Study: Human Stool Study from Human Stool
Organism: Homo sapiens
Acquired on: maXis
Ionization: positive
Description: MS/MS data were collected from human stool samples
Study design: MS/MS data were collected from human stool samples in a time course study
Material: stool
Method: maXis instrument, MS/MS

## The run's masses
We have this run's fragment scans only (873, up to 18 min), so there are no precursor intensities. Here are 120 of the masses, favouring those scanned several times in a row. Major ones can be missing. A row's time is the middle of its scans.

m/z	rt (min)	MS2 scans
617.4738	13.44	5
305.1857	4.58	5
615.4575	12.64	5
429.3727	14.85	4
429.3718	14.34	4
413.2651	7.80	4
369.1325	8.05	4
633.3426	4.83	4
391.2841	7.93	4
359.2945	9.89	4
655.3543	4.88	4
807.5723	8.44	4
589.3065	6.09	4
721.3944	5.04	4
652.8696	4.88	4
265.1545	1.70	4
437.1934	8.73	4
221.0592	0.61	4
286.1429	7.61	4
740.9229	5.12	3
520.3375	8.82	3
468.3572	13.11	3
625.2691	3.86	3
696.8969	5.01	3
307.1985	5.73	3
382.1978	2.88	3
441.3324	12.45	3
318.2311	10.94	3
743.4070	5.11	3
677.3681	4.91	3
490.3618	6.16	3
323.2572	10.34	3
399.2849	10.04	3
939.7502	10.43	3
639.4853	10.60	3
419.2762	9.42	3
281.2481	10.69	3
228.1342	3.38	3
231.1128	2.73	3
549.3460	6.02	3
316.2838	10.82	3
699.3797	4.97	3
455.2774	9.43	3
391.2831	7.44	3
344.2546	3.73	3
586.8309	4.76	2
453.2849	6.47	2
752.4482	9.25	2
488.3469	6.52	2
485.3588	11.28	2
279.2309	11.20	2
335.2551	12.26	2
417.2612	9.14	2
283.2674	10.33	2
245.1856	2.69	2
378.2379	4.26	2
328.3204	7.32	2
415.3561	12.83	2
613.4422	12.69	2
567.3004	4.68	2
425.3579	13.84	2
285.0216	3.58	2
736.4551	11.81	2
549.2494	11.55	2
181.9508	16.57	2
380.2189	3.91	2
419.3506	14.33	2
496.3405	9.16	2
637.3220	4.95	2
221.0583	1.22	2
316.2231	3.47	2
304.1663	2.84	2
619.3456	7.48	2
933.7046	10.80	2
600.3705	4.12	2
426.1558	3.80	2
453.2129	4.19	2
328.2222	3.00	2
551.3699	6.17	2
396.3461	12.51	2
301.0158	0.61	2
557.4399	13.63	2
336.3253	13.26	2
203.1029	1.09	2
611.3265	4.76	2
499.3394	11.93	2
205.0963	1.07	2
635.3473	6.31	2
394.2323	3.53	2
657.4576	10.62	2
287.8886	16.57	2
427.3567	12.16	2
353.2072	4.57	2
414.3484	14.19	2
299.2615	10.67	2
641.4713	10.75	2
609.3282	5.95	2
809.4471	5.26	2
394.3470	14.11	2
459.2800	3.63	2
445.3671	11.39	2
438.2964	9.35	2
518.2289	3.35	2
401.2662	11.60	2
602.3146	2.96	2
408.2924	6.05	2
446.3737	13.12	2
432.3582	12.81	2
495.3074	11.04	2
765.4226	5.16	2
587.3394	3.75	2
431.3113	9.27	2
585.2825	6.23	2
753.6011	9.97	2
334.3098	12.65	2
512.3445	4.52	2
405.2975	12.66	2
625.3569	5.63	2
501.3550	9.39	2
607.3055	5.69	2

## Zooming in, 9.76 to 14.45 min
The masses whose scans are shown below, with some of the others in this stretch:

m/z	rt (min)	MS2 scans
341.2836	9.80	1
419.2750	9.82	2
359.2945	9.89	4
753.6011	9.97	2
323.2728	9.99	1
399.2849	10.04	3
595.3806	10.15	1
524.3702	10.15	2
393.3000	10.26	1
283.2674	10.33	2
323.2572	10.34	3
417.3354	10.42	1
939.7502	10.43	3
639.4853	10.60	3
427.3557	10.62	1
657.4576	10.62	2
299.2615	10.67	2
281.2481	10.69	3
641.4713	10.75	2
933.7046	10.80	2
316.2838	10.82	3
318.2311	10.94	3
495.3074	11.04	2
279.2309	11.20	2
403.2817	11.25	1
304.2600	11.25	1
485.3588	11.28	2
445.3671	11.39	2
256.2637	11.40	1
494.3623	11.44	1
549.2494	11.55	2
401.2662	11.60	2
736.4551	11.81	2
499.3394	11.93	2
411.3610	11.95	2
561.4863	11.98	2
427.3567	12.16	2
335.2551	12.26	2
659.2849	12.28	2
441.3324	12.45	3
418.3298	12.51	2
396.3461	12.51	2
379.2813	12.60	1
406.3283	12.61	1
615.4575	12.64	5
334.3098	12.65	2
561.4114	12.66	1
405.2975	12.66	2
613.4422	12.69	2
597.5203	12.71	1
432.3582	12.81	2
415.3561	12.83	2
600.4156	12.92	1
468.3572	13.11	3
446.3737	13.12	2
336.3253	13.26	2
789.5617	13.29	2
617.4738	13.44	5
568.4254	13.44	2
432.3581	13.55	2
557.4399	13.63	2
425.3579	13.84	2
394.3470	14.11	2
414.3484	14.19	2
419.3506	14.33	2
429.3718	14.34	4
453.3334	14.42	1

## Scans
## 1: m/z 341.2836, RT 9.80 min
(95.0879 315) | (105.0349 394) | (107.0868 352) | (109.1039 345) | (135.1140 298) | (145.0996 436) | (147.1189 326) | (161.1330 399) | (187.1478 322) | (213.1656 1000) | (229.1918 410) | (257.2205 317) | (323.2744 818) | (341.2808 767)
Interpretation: The ion is C24H37O+. Some main peaks are unassigned, so the spectrum may be mixed.

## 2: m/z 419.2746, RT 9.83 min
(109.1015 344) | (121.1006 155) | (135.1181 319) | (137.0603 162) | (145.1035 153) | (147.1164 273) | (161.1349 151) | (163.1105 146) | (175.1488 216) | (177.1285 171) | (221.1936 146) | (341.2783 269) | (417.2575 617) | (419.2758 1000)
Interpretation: Fragments with one fitting formula: 135.1181 C10H15+, 109.1015 C8H13+. Formula candidates: C20H39N2O7+ 0.20. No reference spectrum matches.

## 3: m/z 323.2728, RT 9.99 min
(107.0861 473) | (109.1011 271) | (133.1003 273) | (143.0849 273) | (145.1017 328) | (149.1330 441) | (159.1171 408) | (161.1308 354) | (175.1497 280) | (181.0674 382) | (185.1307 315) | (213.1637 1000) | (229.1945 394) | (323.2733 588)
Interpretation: Tentative composition C24H35+. This scan alone may not settle the call.

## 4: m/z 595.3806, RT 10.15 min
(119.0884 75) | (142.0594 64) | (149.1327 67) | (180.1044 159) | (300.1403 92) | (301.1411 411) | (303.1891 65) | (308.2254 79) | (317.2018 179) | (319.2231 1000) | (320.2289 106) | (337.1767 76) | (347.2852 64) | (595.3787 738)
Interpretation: Fragments with one fitting formula: 149.1327 C11H17+. No formula scored well. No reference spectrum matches.

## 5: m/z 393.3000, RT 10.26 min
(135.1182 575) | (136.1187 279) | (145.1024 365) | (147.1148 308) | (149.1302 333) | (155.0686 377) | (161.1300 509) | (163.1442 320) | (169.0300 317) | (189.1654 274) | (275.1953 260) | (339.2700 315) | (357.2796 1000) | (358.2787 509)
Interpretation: The ion is C24H41O4+.

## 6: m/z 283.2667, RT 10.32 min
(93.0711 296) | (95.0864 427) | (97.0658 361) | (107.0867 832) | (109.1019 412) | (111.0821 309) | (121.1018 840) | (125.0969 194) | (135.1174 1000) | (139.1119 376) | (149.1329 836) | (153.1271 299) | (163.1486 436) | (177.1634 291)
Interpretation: Fragments with one fitting formula: 97.0658 C6H9O+. No formula scored well. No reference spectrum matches.

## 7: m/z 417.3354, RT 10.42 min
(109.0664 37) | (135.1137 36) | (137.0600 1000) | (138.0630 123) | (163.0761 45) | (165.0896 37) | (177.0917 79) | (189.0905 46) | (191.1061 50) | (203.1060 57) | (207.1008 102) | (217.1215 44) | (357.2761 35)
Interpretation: Tentative composition C27H45O3+.
Peak formulas, by exact mass: m/z 137.0600 C8H9O2+; m/z 163.0761 C10H11O2+; m/z 177.0917 C11H13O2+; m/z 189.0905 C12H13O2+; m/z 191.1061 C12H15O2+; m/z 203.1060 C13H15O2+; m/z 207.1008 C12H15O3+; m/z 217.1215 C14H17O2+

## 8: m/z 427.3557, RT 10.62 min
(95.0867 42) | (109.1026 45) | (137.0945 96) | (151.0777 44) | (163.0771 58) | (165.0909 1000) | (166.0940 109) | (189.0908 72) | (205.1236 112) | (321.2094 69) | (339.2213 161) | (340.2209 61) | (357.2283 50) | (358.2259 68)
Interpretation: Tentative composition C29H47O2+.
Peak formulas, by exact mass: m/z 95.0867 C7H11+; m/z 109.1026 C8H13+; m/z 165.0909 C10H13O2+; m/z 189.0908 C12H13O2+; m/z 205.1236 C13H17O2+

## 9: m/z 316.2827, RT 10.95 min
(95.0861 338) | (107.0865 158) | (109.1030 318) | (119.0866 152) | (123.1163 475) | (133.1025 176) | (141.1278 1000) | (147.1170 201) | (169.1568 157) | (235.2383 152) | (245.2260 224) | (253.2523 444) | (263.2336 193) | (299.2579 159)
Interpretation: The ion is C18H38NO3+. This scan alone may not settle the call.
Peak formulas, by exact mass: m/z 95.0861 C7H11+; m/z 107.0865 C8H11+; m/z 119.0866 C9H11+; m/z 123.1163 C9H15+; m/z 133.1025 C10H13+; m/z 141.1278 C9H17O+; m/z 147.1170 C11H15+; m/z 245.2260 C18H29+; m/z 253.2523 C17H33O+ (CH5NO2 lost); m/z 299.2579 C18H35O3+ (NH3 lost)

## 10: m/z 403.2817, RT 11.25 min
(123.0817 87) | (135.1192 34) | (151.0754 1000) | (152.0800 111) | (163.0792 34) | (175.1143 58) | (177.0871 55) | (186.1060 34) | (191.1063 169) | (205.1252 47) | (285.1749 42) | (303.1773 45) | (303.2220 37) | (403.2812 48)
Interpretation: Tentative composition C25H39O4+. This scan alone may not settle the call.
Peak formulas, by exact mass: m/z 123.0817 C8H11O+; m/z 151.0754 C9H11O2+; m/z 191.1063 C12H15O2+; m/z 403.2812 precursor

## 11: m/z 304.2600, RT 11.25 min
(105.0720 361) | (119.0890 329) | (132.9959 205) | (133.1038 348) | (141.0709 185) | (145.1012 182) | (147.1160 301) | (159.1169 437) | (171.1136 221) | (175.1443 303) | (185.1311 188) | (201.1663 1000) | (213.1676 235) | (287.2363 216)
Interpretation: Losses from the precursor: NH3 to 287.2363. No formula scored well. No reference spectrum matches.

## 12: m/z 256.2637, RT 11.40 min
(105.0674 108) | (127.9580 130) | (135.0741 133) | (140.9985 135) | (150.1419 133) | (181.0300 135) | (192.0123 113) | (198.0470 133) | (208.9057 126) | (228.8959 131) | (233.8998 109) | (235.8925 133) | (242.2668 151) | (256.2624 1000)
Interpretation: Tentative composition C16H34NO+. This spectrum alone may not be enough to confirm it. Some main peaks are unassigned, so the spectrum may be mixed.

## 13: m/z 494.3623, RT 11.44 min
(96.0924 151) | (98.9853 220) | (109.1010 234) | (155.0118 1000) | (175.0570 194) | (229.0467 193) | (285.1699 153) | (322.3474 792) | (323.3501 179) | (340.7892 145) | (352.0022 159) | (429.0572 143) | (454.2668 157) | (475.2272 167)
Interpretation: The ion is C25H53NO6P+. This scan alone may not settle the call.

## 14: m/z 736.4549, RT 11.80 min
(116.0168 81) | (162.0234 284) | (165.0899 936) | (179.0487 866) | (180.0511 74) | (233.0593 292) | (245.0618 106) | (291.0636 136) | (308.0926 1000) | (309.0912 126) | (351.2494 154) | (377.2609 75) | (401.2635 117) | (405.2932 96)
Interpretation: Ion C39H66N3O8S+, likely [M+H]+ of C39H65N3O8S; structure open.
Peak formulas, by exact mass: m/z 116.0168 C4H6NOS+; m/z 162.0234 C5H8NO3S+

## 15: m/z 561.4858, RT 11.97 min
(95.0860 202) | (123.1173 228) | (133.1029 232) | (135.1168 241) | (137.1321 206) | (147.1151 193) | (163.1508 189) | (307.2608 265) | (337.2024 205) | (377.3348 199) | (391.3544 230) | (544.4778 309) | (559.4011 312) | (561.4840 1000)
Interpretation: Tentative composition C36H65O4+. This scan alone may not settle the call. Some main peaks are unassigned, so the spectrum may be mixed.

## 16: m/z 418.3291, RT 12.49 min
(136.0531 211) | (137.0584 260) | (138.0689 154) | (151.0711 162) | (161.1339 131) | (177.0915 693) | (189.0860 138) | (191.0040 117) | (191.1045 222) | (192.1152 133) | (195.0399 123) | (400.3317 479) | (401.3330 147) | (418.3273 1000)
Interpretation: Tentative composition C24H45NNaO3+. This ion alone may not settle the call.

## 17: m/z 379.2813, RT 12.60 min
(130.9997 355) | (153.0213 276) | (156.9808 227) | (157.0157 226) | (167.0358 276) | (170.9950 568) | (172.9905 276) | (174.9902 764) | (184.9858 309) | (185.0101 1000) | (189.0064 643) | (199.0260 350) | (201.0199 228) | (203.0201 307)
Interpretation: Tentative composition C23H39O4+. This scan alone may not settle the call. Some main peaks are unassigned, so the spectrum may be mixed.

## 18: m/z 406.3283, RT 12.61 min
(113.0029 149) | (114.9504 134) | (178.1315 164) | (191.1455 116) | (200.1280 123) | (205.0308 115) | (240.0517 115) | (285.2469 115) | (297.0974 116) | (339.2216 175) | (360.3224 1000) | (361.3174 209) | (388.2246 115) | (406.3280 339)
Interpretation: Losses from the precursor: CH2O2 to 360.3224. No formula scored well. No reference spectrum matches.

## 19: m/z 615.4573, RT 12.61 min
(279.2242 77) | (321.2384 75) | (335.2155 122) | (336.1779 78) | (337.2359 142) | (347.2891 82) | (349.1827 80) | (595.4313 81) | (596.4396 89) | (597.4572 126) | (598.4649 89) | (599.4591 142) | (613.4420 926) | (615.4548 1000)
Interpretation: Tentative composition C36H64NaO6+. This spectrum alone may not be enough to confirm it.

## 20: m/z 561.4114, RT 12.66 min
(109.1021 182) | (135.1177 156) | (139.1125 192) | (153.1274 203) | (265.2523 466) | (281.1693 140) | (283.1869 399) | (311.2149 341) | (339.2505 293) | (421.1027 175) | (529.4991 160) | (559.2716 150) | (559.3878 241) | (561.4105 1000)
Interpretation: Fragments with one fitting formula: 135.1177 C10H15+, 109.1021 C8H13+. No formula scored well. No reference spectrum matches.

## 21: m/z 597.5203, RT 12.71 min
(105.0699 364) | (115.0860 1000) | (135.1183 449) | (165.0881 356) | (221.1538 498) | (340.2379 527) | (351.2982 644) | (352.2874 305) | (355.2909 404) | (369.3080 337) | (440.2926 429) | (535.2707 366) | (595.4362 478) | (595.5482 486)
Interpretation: Fragments with one fitting formula: 135.1183 C10H15+, 115.0860 C5H11N2O+, 105.0699 C8H9+. No formula scored well. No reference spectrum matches.

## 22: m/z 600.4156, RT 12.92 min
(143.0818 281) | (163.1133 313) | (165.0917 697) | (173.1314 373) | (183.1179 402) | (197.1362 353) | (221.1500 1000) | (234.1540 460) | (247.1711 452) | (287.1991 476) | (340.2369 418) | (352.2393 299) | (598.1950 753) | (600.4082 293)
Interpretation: No formula scored well. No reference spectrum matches.

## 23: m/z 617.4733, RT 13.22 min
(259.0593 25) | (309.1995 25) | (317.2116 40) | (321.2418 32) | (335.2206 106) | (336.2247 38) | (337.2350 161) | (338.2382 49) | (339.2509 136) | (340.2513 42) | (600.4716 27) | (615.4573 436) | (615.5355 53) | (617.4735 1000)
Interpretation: Tentative composition C36H66NaO6+. This scan alone may not settle the call.

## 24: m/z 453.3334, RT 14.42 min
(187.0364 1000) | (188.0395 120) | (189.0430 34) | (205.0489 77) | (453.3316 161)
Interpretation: Tentative composition C30H45O3+. This scan alone may not settle the call. Some main peaks are unassigned, so the spectrum may be mixed.

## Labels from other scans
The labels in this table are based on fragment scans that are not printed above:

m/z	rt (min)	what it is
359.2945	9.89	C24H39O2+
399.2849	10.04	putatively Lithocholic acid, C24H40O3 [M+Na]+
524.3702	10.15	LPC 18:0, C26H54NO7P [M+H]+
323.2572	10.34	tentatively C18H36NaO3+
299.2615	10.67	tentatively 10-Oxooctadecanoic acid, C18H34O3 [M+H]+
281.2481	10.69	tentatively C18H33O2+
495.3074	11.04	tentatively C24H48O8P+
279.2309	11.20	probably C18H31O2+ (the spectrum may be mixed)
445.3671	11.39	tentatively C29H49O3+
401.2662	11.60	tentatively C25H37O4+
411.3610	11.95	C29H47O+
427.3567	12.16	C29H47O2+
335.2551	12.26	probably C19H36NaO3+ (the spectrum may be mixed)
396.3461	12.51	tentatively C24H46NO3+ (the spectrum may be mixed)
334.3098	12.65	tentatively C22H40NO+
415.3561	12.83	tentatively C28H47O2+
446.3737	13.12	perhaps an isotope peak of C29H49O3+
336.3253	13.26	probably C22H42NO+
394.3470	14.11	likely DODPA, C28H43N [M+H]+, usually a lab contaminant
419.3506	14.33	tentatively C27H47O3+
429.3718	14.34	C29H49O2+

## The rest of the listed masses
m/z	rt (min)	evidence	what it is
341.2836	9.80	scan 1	probably C24H37O+ (the spectrum may be mixed)
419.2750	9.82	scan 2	unassigned
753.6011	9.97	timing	probably [2M+H]+ of the molecule that gives 399.2849 (putatively Lithocholic acid)
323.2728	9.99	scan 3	tentatively C24H35+
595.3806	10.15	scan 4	unassigned
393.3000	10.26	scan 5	probably C24H41O4+
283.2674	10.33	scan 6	unassigned
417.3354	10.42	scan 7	tentatively C27H45O3+
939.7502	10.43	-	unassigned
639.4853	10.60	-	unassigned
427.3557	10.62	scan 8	tentatively C29H47O2+
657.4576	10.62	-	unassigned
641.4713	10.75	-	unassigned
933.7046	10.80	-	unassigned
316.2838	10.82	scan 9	probably C18H38NO3+
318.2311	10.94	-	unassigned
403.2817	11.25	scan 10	tentatively C25H39O4+
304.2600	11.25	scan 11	unassigned
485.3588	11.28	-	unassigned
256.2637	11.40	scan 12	tentatively C16H34NO+ (the spectrum may be mixed)
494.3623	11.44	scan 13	probably C25H53NO6P+
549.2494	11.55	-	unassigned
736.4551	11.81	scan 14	probably C39H65N3O8S [M+H]+
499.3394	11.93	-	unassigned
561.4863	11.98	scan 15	tentatively C36H65O4+ (the spectrum may be mixed)
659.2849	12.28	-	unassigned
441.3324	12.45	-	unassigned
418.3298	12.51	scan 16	tentatively C24H45NNaO3+
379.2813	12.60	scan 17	tentatively C23H39O4+ (the spectrum may be mixed)
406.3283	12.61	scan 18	unassigned
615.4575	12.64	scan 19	tentatively C36H64NaO6+
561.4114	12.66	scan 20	unassigned
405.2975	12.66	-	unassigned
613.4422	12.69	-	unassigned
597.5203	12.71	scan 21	unassigned
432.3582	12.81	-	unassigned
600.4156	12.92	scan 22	unassigned
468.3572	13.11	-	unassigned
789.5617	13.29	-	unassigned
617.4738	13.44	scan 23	tentatively C36H66NaO6+
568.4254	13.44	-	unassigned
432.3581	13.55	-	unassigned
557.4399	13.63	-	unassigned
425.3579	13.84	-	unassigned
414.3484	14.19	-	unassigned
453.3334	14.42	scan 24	tentatively C30H45O3+ (the spectrum may be mixed)

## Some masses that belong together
- At 10.04 min, 2 masses probably come from one molecule, putatively Lithocholic acid (C24H40O3): 399.2849 [M+Na]+ and 753.6011 [2M+H]+.